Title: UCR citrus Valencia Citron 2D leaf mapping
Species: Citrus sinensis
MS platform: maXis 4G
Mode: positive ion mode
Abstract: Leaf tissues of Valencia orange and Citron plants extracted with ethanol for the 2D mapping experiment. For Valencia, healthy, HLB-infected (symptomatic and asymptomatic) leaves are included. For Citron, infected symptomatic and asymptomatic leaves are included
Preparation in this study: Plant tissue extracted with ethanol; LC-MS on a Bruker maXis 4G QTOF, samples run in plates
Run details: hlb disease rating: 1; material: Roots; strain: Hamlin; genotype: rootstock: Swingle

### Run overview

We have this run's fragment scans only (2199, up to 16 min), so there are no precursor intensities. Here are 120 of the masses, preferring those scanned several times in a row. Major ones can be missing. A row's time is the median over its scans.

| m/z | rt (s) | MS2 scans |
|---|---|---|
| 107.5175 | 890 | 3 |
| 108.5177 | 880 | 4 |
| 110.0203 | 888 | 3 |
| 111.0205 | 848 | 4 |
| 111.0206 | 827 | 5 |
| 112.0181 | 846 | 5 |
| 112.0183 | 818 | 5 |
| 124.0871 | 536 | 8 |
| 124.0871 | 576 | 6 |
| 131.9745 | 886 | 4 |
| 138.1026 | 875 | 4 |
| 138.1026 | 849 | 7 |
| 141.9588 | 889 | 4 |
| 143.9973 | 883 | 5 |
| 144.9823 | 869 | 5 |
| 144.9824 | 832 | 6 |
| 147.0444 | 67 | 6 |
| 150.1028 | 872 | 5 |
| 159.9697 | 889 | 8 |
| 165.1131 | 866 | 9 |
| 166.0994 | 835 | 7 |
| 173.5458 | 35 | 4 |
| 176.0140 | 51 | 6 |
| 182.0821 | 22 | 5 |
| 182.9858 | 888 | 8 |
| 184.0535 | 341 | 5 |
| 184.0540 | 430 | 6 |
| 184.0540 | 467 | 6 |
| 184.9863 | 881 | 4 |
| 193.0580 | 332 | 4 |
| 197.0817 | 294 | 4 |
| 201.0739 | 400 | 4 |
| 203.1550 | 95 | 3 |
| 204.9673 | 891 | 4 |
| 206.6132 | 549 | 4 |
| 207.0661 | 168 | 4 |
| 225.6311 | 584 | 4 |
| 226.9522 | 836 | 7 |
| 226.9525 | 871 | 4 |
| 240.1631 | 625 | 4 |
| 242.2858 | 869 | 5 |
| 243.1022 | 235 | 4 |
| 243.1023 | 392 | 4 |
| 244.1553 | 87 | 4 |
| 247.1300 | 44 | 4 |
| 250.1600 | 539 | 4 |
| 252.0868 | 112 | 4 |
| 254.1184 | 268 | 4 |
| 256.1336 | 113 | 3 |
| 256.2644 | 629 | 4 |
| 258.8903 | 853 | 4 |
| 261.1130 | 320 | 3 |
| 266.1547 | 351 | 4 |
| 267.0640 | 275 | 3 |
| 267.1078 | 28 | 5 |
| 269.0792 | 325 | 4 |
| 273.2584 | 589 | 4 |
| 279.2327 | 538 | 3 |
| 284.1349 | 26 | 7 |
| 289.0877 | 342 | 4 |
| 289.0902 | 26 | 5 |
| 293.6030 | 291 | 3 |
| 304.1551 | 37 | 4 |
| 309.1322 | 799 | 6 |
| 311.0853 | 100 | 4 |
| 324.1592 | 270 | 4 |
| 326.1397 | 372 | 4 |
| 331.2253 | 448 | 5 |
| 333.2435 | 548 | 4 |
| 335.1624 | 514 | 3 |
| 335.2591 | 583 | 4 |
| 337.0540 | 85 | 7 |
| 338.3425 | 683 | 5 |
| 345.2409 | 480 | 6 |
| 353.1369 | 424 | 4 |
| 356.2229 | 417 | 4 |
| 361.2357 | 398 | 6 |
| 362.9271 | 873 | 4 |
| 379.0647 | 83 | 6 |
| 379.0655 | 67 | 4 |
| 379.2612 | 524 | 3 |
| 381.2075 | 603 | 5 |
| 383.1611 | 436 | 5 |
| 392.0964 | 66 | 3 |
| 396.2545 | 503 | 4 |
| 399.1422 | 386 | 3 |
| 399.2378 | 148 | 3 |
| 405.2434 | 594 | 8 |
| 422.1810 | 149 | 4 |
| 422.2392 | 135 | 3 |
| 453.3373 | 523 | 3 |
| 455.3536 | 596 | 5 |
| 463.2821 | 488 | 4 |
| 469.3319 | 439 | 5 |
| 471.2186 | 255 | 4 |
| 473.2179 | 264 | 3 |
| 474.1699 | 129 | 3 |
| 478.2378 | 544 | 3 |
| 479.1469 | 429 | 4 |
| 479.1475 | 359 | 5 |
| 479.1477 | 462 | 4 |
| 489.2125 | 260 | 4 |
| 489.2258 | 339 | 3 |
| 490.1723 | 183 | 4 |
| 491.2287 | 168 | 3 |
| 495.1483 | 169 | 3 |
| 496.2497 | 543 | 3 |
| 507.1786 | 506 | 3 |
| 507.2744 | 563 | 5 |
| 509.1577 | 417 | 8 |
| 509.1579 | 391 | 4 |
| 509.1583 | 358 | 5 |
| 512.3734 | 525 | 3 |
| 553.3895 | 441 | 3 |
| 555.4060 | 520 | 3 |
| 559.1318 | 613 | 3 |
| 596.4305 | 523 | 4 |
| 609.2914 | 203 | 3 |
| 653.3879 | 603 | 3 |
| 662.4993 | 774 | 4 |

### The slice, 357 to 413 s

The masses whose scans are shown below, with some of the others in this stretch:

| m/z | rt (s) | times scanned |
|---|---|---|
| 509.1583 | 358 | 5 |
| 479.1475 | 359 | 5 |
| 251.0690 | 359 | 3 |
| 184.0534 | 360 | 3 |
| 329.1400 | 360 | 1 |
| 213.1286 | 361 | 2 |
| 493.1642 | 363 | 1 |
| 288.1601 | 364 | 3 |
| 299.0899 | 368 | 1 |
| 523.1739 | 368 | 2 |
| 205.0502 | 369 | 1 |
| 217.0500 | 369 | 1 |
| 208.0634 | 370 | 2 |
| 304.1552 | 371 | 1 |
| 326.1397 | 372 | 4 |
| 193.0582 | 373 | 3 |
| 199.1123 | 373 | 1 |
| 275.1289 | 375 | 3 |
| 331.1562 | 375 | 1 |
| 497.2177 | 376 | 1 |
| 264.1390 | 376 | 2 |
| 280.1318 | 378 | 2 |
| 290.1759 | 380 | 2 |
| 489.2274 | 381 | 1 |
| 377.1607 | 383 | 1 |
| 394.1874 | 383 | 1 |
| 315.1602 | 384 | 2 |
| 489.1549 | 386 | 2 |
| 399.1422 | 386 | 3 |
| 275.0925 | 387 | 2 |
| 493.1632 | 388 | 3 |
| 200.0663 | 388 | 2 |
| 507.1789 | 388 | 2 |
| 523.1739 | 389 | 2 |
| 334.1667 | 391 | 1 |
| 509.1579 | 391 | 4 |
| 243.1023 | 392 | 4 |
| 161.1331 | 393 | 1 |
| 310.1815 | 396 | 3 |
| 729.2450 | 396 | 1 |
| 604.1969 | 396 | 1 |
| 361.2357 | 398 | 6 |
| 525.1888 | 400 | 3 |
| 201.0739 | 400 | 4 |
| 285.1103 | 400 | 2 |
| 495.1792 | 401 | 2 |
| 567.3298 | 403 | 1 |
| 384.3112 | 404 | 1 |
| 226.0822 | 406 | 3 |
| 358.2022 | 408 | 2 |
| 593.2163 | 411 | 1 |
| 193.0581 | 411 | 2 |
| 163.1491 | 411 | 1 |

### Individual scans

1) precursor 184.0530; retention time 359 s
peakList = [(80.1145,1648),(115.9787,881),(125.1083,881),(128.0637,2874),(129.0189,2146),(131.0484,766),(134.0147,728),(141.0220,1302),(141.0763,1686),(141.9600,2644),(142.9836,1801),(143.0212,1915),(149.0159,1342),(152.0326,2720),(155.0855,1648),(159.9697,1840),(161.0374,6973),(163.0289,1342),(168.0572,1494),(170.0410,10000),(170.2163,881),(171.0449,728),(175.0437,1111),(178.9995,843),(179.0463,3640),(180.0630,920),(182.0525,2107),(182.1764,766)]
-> Losses from the precursor: H2O + NH3 to 149.0159.

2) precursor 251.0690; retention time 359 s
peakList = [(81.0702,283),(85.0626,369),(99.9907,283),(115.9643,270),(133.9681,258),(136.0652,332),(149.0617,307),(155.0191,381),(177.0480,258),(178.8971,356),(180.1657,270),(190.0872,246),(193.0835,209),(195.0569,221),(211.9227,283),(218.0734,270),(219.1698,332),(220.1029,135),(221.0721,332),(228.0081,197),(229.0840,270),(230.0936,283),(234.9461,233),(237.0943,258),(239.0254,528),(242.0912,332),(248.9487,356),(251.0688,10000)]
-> Composition C14H12NaO3+; not identified further. This ion alone may not settle the call.

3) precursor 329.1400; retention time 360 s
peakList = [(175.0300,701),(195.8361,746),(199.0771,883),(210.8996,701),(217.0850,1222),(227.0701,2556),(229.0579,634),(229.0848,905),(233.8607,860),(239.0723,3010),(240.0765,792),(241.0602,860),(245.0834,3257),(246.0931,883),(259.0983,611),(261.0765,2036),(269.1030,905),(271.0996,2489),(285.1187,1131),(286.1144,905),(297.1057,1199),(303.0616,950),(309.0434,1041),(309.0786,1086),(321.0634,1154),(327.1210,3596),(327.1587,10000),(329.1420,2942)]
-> Ion formula probably C19H21O5+. This scan alone may not settle the call.

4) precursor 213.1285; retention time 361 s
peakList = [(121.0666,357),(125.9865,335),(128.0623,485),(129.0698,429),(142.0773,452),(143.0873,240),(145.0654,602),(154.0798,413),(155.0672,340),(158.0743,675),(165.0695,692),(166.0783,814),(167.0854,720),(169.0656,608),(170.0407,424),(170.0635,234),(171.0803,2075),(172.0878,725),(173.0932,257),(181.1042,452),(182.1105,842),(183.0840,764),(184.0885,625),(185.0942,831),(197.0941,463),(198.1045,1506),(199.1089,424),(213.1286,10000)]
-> Composition C15H17O+; not identified further. Confidence 0.94.
Peak assignments: 213.1286 C15H17O+ (precursor); 171.0803 C12H11O+; 169.0656 C12H9O+; 167.0854 C13H11+; 165.0695 C13H9+; 145.0654 C10H9O+; 129.0698 C10H9+

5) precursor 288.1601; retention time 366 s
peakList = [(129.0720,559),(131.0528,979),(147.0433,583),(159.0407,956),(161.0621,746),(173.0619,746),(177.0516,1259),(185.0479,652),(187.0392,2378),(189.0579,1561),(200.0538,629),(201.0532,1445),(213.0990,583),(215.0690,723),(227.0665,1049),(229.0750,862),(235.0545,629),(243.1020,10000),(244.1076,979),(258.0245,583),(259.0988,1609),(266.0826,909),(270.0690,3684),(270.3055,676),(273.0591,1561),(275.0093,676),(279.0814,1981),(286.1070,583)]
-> Ion formula probably C17H22NO3+. Confidence 0.83.
Peak assignments: 243.1020 C15H15O3+; 215.0690 C13H11O3+; 201.0532 C12H9O3+; 187.0392 C11H7O3+; 147.0433 C9H7O2+

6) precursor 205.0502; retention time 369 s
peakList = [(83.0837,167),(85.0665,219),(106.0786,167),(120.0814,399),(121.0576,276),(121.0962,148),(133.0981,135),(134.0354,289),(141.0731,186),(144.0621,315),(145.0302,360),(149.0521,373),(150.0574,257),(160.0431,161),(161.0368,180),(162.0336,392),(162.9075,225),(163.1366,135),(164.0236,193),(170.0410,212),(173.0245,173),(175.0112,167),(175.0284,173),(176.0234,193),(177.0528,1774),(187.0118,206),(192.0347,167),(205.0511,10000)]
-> Losses from the precursor: C2H4O2 to 145.0302.

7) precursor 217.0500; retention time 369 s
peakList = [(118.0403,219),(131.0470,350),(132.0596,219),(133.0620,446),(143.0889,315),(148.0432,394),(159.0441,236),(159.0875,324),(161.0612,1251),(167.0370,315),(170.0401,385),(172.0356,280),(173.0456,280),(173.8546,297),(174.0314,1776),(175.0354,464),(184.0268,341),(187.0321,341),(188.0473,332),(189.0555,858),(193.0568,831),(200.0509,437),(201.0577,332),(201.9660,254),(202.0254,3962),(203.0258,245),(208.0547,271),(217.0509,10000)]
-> C12H9O4+; most likely C12H8O4 as [M+H]+. No structure assigned. This scan alone may not settle the call. Confidence 0.84.
Candidates for C12H8O4 [M+H]+, with the chance of each: Isobergaptene, COc1cc2occc2c2oc(=O)ccc12 (0.23); 4-methoxyfuro[2,3-f]chromen-7-one, COc1cc2oc(=O)ccc2c2occc12 (0.10); 4-methoxyfuro[3,2-g]chromen-5-one, COc1c2ccoc2cc2occc(=O)c12 (0.09); Bergapten, COc1c2ccoc2cc2oc(=O)ccc12 (0.08); sphondin, COc1cc2ccc(=O)oc2c2ccoc12 (0.08); something else (0.42)
Peak assignments: 217.0509 C12H9O4+ (precursor); 189.0555 C11H9O3+; 161.0612 C10H9O2+; 159.0441 C10H7O2+

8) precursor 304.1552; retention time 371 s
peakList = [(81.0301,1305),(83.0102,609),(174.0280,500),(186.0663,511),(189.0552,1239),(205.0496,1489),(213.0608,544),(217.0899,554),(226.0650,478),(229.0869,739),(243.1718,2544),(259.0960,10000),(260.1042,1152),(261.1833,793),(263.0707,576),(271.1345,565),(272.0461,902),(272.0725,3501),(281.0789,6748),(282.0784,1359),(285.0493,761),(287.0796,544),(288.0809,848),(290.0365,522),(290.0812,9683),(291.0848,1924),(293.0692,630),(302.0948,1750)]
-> Ion formula probably C17H22NO4+. This scan alone may not settle the call. Much of the strong signal is not assigned to this ion.

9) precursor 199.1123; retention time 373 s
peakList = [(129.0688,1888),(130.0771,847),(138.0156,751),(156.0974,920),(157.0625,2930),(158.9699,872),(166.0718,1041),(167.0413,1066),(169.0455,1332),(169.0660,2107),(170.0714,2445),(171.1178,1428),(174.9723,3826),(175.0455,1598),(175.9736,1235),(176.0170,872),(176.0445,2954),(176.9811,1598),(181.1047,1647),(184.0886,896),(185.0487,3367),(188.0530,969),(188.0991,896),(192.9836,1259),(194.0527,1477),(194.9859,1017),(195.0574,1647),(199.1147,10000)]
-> Losses from the precursor: CO to 171.1178. Fragments with one fitting formula: 171.1178 C13H15+.

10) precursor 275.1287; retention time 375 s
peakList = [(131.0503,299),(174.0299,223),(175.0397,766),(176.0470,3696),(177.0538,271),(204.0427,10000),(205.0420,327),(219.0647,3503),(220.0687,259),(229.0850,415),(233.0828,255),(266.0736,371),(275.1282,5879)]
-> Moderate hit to O-Methylcedrelopsin, COc1cc2ccc(=O)oc2c(CC=C(C)C)c1OC; C16H18O4 as [M+H]+. The formula is firmer than the structure.
Peak assignments: 275.1282 C16H19O4+ (precursor); 233.0828 C13H13O4+; 219.0647 C12H11O4+; 177.0538 C10H9O3+; 175.0397 C10H7O3+; 131.0503 C9H7O+

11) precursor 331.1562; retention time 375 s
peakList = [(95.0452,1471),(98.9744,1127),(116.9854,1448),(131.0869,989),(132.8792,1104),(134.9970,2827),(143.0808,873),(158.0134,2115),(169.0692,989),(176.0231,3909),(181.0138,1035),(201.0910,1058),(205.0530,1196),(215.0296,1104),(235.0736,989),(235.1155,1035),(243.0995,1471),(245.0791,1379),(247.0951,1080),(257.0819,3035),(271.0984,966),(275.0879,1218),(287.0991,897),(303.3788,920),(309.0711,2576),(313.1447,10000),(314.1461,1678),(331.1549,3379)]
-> Composition C19H23O5+; not identified further. This scan alone may not settle the call. Much of the strong signal is not assigned to this ion.

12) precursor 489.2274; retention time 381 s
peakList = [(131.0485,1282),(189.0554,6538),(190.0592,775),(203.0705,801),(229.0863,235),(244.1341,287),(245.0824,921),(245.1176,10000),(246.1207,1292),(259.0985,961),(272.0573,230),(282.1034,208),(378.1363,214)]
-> Composition C30H33O6+; not identified further. Confidence 0.96.
Peak assignments: 259.0985 C15H15O4+; 245.1176 C15H17O3+; 245.0824 C14H13O4+; 203.0705 C12H11O3+; 189.0554 C11H9O3+; 131.0485 C9H7O+

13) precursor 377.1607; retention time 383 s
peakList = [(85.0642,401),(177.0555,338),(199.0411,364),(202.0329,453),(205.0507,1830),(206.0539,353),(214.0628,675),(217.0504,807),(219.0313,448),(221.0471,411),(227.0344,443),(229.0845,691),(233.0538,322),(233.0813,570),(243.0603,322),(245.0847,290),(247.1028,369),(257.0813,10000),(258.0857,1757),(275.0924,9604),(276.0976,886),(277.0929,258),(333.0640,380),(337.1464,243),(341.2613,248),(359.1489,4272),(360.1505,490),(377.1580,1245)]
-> C20H25O7+; most likely C20H24O7 as [M+H]+. No structure assigned. Confidence 0.97.
Peak assignments: 377.1580 C20H25O7+ (precursor); 359.1489 C20H23O6+; 275.0924 C15H15O5+; 257.0813 C15H13O4+; 233.0813 C13H13O4+; 229.0845 C14H13O3+; 217.0504 C12H9O4+; 205.0507 C11H9O4+; 85.0642 C5H9O+

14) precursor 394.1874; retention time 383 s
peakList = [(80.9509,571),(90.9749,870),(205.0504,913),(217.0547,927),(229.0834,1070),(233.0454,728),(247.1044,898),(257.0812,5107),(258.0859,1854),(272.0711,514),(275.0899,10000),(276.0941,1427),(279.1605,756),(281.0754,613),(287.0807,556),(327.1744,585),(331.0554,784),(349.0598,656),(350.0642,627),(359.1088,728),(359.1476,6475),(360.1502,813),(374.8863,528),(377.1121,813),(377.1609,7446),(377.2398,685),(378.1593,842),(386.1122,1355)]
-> Comes out with scan 13, and together they fit one molecule, C20H24O7, as [M+H]+ there and [M+NH4]+ here. So this ion is probably C20H28NO7+.
Candidates for C20H24O7 [M+NH4]+, with the chance of each: Grandmarin isovalerate, COc1cc2c(c3oc(=O)ccc13)C(O)C(OC(=O)CC(C)C)C(C)(C)O2 (0.06); COc1ccc2ccc(=O)oc2c1C1OC1C(C)(O)COC(=O)CC(C)C (0.04); something else (0.90)
Peak assignments: 377.1609 C20H25O7+; 359.1476 C20H23O6+; 279.1605 C16H23O4+; 275.0899 C15H15O5+; 233.0454 C12H9O5+; 205.0504 C11H9O4+

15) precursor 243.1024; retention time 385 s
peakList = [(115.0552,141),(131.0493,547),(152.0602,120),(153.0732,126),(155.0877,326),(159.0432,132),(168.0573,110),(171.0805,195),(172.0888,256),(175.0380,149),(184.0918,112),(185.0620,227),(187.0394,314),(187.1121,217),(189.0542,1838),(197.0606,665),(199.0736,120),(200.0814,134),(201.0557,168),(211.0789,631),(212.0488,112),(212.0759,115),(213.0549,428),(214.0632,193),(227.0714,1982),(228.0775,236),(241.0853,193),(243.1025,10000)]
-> Composition C15H15O3+; not identified further. Confidence 1.00.
Peak assignments: 243.1025 C15H15O3+ (precursor); 227.0714 C14H11O3+; 213.0549 C13H9O3+; 201.0557 C12H9O3+; 197.0606 C13H9O2+; 189.0542 C11H9O3+; 187.1121 C13H15O+; 187.0394 C11H7O3+; 175.0380 C10H7O3+; 171.0805 C12H11O+; 159.0432 C10H7O2+; 131.0493 C9H7O+; 115.0552 C9H7+

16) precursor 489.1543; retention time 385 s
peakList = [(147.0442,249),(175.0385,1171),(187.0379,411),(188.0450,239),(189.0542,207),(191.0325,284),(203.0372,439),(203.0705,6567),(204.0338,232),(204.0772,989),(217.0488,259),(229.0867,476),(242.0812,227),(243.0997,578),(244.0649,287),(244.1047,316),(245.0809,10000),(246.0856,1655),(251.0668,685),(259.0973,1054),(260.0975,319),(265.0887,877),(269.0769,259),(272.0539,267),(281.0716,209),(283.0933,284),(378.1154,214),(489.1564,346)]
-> Composition C28H25O8+; not identified further. Confidence 0.97.
Peak assignments: 489.1564 C28H25O8+ (precursor); 259.0973 C15H15O4+; 245.0809 C14H13O4+; 243.0997 C15H15O3+; 229.0867 C14H13O3+; 203.0705 C12H11O3+; 187.0379 C11H7O3+; 175.0385 C10H7O3+

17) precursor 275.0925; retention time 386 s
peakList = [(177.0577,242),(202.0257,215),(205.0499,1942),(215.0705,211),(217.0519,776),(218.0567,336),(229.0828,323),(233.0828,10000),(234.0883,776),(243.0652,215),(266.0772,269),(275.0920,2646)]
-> Composition C15H15O5+; not identified further. May be an in-source fragment. Confidence 1.00.
Peak assignments: 275.0920 C15H15O5+ (precursor); 233.0828 C13H13O4+; 205.0499 C11H9O4+

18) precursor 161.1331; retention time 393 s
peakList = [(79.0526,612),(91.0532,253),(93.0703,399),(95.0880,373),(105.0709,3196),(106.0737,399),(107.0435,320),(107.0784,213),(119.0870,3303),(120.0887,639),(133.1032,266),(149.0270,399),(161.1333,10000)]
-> Composition C12H17+; not identified further. This scan alone may not settle the call. Confidence 0.97.
Peak assignments: 161.1333 C12H17+ (precursor); 119.0870 C9H11+; 105.0709 C8H9+; 93.0703 C7H9+; 91.0532 C7H7+

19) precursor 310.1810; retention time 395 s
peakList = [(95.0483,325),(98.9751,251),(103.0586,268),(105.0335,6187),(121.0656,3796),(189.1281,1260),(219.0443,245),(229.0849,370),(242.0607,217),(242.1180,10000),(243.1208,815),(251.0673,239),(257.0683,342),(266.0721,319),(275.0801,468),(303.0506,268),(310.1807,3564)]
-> Composition C20H24NO2+; not identified further. Confidence 1.00. Class: Benzene and substituted derivatives.
Peak assignments: 310.1807 C20H24NO2+ (precursor); 242.1180 C15H16NO2+; 189.1281 C13H17O+; 121.0656 C8H9O+; 105.0335 C7H5O+

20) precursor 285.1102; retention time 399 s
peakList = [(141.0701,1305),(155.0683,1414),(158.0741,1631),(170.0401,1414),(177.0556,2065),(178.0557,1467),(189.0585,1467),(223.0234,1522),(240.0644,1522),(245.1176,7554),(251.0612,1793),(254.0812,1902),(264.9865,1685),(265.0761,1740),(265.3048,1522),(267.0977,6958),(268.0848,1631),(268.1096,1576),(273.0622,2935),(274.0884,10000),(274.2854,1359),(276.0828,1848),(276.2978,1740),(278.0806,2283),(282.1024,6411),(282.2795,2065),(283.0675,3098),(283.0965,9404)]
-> Ion formula probably C15H18NaO4+. This scan alone may not settle the call. Much of the strong signal is not assigned to this ion.

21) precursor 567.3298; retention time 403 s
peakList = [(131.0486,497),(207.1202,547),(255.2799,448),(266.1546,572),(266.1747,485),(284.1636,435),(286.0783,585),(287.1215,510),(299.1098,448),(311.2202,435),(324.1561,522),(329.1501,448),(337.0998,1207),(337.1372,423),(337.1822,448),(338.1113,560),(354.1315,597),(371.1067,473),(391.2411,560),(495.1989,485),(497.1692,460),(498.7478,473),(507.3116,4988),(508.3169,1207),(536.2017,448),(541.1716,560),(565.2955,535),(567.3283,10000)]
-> Ion formula probably C32H48NaO7+.

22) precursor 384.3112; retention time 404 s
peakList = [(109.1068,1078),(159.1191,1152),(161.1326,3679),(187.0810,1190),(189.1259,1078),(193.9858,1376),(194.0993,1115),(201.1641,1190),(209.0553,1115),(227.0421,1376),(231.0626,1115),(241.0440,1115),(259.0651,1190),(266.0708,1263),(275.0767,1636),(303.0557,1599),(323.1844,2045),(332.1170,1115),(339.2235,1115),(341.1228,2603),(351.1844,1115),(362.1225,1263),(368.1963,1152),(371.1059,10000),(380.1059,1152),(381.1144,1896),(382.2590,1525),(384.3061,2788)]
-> Ion formula probably C22H42NO4+. This scan alone may not settle the call. Much of the strong signal is not assigned to this ion.

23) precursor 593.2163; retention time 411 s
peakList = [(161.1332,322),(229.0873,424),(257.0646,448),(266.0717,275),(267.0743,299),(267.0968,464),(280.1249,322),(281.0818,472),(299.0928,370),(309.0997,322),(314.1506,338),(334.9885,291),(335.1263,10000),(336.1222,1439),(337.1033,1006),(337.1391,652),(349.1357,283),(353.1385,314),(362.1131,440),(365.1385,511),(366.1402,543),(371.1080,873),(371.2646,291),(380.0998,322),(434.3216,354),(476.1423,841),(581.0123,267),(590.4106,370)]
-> Ion formula probably C34H34NaO8+. This scan alone may not settle the call. Confidence 0.76.
Peak assignments: 337.1391 C19H22NaO4+; 337.1033 C18H18NaO5+; 281.0818 C17H13O4+; 229.0873 C14H13O3+

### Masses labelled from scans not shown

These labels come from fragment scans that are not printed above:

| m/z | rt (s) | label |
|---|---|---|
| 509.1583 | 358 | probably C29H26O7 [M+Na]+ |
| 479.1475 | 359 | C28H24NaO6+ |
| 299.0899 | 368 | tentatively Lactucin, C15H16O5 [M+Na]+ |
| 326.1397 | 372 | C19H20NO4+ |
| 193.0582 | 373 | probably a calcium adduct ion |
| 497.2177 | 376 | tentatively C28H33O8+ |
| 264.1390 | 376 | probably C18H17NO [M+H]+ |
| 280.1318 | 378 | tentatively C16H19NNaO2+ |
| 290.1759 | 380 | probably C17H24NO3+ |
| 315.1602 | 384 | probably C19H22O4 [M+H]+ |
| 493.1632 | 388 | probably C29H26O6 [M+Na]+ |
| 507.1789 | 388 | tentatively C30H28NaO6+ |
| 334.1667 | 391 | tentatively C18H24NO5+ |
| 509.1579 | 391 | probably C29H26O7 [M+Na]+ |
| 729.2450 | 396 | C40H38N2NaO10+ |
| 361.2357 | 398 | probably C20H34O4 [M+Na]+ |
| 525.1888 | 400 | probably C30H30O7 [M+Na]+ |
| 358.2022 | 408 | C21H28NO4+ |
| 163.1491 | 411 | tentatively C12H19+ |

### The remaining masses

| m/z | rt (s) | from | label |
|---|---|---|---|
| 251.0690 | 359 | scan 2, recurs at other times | probably C14H12NaO3+ (perhaps background, or a peak's tail) |
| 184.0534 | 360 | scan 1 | no label |
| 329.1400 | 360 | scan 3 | tentatively C19H21O5+ |
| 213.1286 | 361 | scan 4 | C15H17O+ |
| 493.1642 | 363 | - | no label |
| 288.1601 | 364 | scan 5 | tentatively C17H22NO3+ |
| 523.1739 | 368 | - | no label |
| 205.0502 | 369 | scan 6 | no label |
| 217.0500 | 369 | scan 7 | probably C12H8O4 [M+H]+ |
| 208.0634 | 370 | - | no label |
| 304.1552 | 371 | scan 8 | tentatively C17H22NO4+ (the spectrum may be mixed) |
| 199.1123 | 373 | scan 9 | no label |
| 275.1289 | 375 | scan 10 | tentatively O-Methylcedrelopsin or an isomer, C16H18O4 [M+H]+ |
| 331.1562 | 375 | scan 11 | probably C19H23O5+ (the spectrum may be mixed) |
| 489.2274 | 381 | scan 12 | C30H33O6+ |
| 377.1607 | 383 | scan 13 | probably C20H24O7 [M+H]+ |
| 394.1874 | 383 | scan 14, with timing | probably [M+NH4]+ of the molecule that gives 377.1607 (C20H24O7) |
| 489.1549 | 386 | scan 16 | C28H25O8+ |
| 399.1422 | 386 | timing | probably [M+Na]+ of the molecule that gives 377.1607 (C20H24O7) |
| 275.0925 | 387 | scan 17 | C15H15O5+ |
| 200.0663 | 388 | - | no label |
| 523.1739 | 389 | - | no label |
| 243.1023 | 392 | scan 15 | C15H15O3+ |
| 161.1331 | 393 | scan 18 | probably C12H17+ |
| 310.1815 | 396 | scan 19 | C20H24NO2+ |
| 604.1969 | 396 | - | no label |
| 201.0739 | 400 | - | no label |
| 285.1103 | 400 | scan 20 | tentatively C15H18NaO4+ (the spectrum may be mixed) |
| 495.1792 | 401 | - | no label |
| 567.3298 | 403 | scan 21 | tentatively C32H48NaO7+ |
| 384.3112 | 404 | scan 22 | tentatively C22H42NO4+ (the spectrum may be mixed) |
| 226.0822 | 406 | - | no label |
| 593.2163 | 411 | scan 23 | tentatively C34H34NaO8+ |
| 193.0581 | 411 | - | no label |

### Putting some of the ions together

- At 383 s, 3 masses probably come from one molecule, C20H24O7: 377.1607 [M+H]+, 399.1422 [M+Na]+ and 394.1874 [M+NH4]+.